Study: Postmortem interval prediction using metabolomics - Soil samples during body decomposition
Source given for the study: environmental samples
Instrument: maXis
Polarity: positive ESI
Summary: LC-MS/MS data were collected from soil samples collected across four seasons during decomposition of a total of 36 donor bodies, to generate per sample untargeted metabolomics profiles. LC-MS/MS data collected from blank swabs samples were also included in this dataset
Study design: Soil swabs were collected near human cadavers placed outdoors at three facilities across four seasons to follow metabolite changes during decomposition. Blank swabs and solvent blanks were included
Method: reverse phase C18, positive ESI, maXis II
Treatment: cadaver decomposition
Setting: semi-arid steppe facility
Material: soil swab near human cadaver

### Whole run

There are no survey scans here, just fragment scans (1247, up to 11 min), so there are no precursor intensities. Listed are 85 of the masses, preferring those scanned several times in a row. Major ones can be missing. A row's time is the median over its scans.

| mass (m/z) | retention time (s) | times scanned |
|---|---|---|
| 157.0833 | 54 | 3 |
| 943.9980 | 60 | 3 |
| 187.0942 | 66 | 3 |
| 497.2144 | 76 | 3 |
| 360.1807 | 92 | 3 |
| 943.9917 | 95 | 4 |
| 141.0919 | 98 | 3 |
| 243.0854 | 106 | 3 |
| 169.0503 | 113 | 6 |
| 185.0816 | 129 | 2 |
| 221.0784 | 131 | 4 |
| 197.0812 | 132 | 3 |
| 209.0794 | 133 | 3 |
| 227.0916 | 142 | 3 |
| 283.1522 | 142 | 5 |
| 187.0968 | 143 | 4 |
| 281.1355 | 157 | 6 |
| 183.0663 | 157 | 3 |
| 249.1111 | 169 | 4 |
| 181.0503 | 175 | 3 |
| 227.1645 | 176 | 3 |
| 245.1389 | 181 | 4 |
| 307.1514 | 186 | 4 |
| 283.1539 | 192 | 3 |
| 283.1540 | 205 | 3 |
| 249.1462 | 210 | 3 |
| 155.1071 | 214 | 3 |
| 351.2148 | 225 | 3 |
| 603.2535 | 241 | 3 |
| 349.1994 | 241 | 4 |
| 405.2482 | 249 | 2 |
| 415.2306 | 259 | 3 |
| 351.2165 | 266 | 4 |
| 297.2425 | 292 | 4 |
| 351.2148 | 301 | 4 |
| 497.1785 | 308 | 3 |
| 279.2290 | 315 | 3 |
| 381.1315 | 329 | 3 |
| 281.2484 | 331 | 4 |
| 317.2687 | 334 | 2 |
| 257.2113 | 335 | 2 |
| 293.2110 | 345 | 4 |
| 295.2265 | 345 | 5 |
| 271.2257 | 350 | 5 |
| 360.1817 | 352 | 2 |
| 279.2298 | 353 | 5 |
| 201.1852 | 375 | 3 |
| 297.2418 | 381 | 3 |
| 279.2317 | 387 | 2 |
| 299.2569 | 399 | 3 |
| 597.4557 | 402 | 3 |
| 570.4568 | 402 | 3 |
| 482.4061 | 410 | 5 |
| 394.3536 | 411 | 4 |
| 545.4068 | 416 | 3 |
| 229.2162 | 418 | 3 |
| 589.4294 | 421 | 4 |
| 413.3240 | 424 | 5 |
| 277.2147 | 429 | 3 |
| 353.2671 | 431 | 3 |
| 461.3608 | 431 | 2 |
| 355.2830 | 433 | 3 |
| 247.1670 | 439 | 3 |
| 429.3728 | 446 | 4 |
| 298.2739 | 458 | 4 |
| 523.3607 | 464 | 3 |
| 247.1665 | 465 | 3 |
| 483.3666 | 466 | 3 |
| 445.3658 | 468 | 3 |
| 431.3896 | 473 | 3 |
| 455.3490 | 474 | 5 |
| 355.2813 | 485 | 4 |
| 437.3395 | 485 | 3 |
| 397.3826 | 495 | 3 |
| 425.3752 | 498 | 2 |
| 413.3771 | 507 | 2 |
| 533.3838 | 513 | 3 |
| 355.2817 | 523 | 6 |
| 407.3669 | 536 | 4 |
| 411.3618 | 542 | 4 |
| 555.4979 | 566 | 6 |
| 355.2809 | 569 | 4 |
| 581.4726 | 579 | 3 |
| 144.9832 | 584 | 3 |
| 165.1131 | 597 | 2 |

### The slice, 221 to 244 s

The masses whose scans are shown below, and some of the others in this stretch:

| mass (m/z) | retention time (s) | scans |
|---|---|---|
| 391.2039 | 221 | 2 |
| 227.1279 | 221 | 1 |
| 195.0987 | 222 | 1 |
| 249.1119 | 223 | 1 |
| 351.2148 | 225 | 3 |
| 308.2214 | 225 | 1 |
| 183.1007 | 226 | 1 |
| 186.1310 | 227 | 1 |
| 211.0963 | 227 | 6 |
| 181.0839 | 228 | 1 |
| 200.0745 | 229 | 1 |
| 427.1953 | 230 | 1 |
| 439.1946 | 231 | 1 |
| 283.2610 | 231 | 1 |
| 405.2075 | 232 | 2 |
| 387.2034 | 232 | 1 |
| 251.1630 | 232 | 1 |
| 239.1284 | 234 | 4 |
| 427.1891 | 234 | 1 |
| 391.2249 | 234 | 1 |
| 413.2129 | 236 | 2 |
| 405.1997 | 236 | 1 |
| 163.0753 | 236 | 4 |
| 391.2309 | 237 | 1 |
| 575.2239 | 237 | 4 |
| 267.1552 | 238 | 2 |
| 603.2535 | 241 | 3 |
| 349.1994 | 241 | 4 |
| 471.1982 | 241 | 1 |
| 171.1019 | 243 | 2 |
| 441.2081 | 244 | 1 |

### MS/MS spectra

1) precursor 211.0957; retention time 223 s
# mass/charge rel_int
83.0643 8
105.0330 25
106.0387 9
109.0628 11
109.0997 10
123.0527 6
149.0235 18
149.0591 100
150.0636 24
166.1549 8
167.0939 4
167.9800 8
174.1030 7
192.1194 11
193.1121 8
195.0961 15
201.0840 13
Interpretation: Likely 2-(2-Hydroxyethoxy)ethyl benzoate, O=C(OCCOCCO)c1ccccc1 (C11H14O4, [M+H]+). This scan alone may not settle the call.
Annotated peaks:
  149.0591 C9H9O2+ (*CCOC(=O)c1ccccc1)
  149.0235 C8H5O3+
  109.0997 C8H13+ loss of C3H2O4
  105.0330 C7H5O+ benzoyl
Candidates for C11H14O4 [M+H]+, with the chance of each:
  2-(2-Hydroxyethoxy)ethyl benzoate, O=C(OCCOCCO)c1ccccc1: 0.76
  none of these: 0.24

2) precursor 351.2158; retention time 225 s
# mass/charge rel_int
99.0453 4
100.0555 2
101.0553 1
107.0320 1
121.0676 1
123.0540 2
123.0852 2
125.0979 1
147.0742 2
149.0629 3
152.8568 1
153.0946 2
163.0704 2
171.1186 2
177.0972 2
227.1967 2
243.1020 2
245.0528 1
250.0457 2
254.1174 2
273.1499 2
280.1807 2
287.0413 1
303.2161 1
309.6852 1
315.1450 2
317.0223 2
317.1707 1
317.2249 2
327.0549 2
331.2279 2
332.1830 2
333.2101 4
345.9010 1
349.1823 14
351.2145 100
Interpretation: Best ion formula, uncertain: C20H31O5+.

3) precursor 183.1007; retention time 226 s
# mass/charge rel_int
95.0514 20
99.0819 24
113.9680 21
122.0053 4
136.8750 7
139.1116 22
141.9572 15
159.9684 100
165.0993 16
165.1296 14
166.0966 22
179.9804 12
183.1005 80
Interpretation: Best ion formula, uncertain: C10H15O3+. This scan alone may not settle the call. Much of the strong signal is not assigned to this ion.

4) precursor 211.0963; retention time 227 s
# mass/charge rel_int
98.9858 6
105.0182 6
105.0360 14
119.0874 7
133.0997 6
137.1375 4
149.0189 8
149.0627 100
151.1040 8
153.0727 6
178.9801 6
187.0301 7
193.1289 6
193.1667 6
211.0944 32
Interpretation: Ion formula C11H15O4+; adduct and structure open. This scan alone may not settle the call. Much of the strong signal is not assigned to this ion.

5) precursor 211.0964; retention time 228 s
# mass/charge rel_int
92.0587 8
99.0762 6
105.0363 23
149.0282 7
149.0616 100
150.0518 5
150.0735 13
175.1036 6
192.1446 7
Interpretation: Likely 2-(2-Hydroxyethoxy)ethyl benzoate, O=C(OCCOCCO)c1ccccc1 (C11H14O4, [M+H]+). This scan alone may not settle the call.
Annotated peaks:
  149.0616 C9H9O2+ (*CCOC(=O)c1ccccc1)
Candidates for C11H14O4 [M+H]+, with the chance of each:
  2-(2-Hydroxyethoxy)ethyl benzoate, O=C(OCCOCCO)c1ccccc1: 0.76
  none of these: 0.24

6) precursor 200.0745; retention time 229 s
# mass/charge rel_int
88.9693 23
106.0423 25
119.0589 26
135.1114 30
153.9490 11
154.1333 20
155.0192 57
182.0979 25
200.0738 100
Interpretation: Ion formula C9H14NO2S+; adduct and structure open. This scan alone may not settle the call.

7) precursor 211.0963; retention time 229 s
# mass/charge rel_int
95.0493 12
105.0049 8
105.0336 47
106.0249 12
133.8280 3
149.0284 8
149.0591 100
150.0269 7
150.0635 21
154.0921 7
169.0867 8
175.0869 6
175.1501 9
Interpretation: Likely 2-(2-Hydroxyethoxy)ethyl benzoate, O=C(OCCOCCO)c1ccccc1 (C11H14O4, [M+H]+). Class: Benzene and substituted derivatives.
Annotated peaks:
  169.0867 C9H13O3+ loss of C2H2O
  149.0591 C9H9O2+ (*CCOC(=O)c1ccccc1)
  105.0336 C7H5O+ benzoyl
  95.0493 C6H7O+ loss of C5H8O3
Candidates for C11H14O4 [M+H]+, with the chance of each:
  2-(2-Hydroxyethoxy)ethyl benzoate, O=C(OCCOCCO)c1ccccc1: 0.73
  none of these: 0.27

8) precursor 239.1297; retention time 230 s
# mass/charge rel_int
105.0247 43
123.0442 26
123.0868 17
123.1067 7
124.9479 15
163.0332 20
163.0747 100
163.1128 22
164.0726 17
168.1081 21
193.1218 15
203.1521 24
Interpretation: C13H19O4+; most likely C13H18O4 as [M+H]+. No structure assigned. This scan alone may not settle the call.
Annotated peaks:
  193.1218 C12H17O2+ loss of CH2O2
  163.1128 C11H15O+ loss of C2H4O3
  163.0747 C10H11O2+ loss of C3H8O2
  123.0442 C7H7O2+ loss of C6H12O2

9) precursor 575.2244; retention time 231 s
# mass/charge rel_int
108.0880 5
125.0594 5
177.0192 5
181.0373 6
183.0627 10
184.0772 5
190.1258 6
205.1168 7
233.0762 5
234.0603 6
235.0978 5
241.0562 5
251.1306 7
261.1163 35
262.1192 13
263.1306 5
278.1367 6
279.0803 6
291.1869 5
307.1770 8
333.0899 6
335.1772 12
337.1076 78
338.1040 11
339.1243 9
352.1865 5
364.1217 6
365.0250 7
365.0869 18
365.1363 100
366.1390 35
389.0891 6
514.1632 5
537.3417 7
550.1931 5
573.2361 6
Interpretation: Best ion formula, uncertain: C31H36NaO9+. This scan alone may not settle the call.
Annotated peaks:
  389.0891 C19H17O9+ loss of C12H19Na
  339.1243 C20H19O5+
  307.1770 C14H27O7+
  263.1306 C15H19O4+
  251.1306 C14H19O4+
  241.0562 C7H13O9+
  235.0978 C13H15O4+
  233.0762 C11H14NaO4+
  183.0627 C7H12NaO4+
  177.0192 C9H5O4+
  125.0594 C7H9O2+

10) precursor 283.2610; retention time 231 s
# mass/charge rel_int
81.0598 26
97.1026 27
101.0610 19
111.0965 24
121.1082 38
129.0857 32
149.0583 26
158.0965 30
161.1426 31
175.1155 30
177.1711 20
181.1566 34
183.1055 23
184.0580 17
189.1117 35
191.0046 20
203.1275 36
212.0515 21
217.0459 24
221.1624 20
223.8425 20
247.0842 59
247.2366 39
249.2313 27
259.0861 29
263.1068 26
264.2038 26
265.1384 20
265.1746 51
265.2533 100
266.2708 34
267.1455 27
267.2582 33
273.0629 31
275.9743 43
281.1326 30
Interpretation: Best ion formula, uncertain: C18H35O2+. Much of the strong signal is not assigned to this ion.

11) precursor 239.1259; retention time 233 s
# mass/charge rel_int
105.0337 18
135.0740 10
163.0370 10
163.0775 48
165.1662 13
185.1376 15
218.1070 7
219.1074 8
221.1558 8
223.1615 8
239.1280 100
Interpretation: Ion formula C13H19O4+; adduct and structure open. This scan alone may not settle the call.

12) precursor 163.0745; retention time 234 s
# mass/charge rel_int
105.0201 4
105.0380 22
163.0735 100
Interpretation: Ion formula C10H11O2+; adduct and structure open. This scan alone may not settle the call.

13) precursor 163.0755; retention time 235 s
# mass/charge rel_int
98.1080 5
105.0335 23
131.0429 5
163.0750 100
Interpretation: Best ion formula, uncertain: C10H11O2+. Possibly formed in the source.
Annotated peaks:
  163.0750 C10H11O2+ precursor
  105.0335 C7H5O+ loss of C3H6O

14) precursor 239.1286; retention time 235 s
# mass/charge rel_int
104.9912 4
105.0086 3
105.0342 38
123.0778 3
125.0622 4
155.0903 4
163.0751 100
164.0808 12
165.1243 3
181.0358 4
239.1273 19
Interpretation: C13H19O4+; most likely C13H18O4 as [M+H]+. No structure assigned. This scan alone may not settle the call.
Annotated peaks:
  239.1273 C13H19O4+ precursor
  163.0751 C10H11O2+ loss of C3H8O2
  105.0342 C7H5O+ loss of C6H14O3
Candidates for C13H18O4 [M+H]+, with the chance of each:
  1-(2-hydroxypropoxy)propan-2-yl benzoate, CC(O)COCC(C)OC(=O)c1ccccc1: 0.17
  1-(1-hydroxypropan-2-yloxy)propan-2-yl benzoate, CC(CO)OCC(C)OC(=O)c1ccccc1: 0.08
  2-(2-hydroxypropoxy)propyl benzoate, CC(O)COC(C)COC(=O)c1ccccc1: 0.08
  3-(3-hydroxypropoxy)propyl benzoate, O=C(OCCCOCCCO)c1ccccc1: 0.05
  2-(1-hydroxypropan-2-yloxy)propyl benzoate, CC(CO)OC(C)COC(=O)c1ccccc1: 0.04
  none of these: 0.58

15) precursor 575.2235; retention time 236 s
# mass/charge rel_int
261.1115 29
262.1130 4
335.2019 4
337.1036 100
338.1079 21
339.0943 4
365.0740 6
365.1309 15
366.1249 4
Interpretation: Best ion formula, uncertain: C31H36NaO9+.

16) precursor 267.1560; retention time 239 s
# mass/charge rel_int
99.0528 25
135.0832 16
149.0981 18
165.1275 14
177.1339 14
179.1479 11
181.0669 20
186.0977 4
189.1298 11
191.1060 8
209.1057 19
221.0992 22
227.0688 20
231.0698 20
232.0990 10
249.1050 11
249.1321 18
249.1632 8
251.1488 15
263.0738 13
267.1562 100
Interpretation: Best ion formula, uncertain: C15H23O4+. This scan alone may not settle the call.

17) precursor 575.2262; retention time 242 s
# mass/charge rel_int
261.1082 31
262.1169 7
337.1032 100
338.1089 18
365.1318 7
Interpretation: Best ion formula, uncertain: C31H36NaO9+.
Annotated peaks:
  365.1318 C20H22NaO5+
  261.1082 C13H18NaO4+

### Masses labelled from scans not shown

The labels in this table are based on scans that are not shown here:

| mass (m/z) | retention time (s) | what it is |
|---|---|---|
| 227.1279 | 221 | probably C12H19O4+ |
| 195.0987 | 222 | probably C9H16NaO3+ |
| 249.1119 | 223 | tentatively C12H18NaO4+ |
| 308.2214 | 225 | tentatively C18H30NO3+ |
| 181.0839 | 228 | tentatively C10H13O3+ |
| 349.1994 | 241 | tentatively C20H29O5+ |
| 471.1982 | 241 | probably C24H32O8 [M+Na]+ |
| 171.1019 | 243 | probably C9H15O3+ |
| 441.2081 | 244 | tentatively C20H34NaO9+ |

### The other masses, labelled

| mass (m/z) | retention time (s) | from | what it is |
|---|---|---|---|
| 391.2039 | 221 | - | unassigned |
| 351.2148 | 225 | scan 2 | tentatively C20H31O5+ |
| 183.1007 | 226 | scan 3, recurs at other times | tentatively C10H15O3+ (the spectrum may be mixed) (perhaps background, or a peak's tail) |
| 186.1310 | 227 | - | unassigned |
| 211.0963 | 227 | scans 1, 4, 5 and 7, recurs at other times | likely 2-(2-Hydroxyethoxy)ethyl benzoate, C11H14O4 [M+H]+, usually a lab contaminant (perhaps background, or a peak's tail) |
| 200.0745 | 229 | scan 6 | probably C9H14NO2S+ |
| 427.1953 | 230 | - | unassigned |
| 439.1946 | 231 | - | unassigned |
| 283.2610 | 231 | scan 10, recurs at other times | tentatively C18H35O2+ (the spectrum may be mixed) (perhaps background, or a peak's tail) |
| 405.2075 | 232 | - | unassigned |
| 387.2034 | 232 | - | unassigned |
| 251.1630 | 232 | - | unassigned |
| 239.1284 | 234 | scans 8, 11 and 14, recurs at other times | probably C13H18O4 [M+H]+ (perhaps background, or a peak's tail) |
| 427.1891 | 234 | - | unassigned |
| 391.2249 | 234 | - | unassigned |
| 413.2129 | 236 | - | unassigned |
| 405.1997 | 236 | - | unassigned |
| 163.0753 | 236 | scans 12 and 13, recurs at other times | probably C10H11O2+ (perhaps background, or a peak's tail) |
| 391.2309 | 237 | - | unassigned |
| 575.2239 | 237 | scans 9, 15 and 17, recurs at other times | tentatively C31H36NaO9+ (perhaps background, or a peak's tail) |
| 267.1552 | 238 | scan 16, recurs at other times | tentatively C15H23O4+ (perhaps background, or a peak's tail) |
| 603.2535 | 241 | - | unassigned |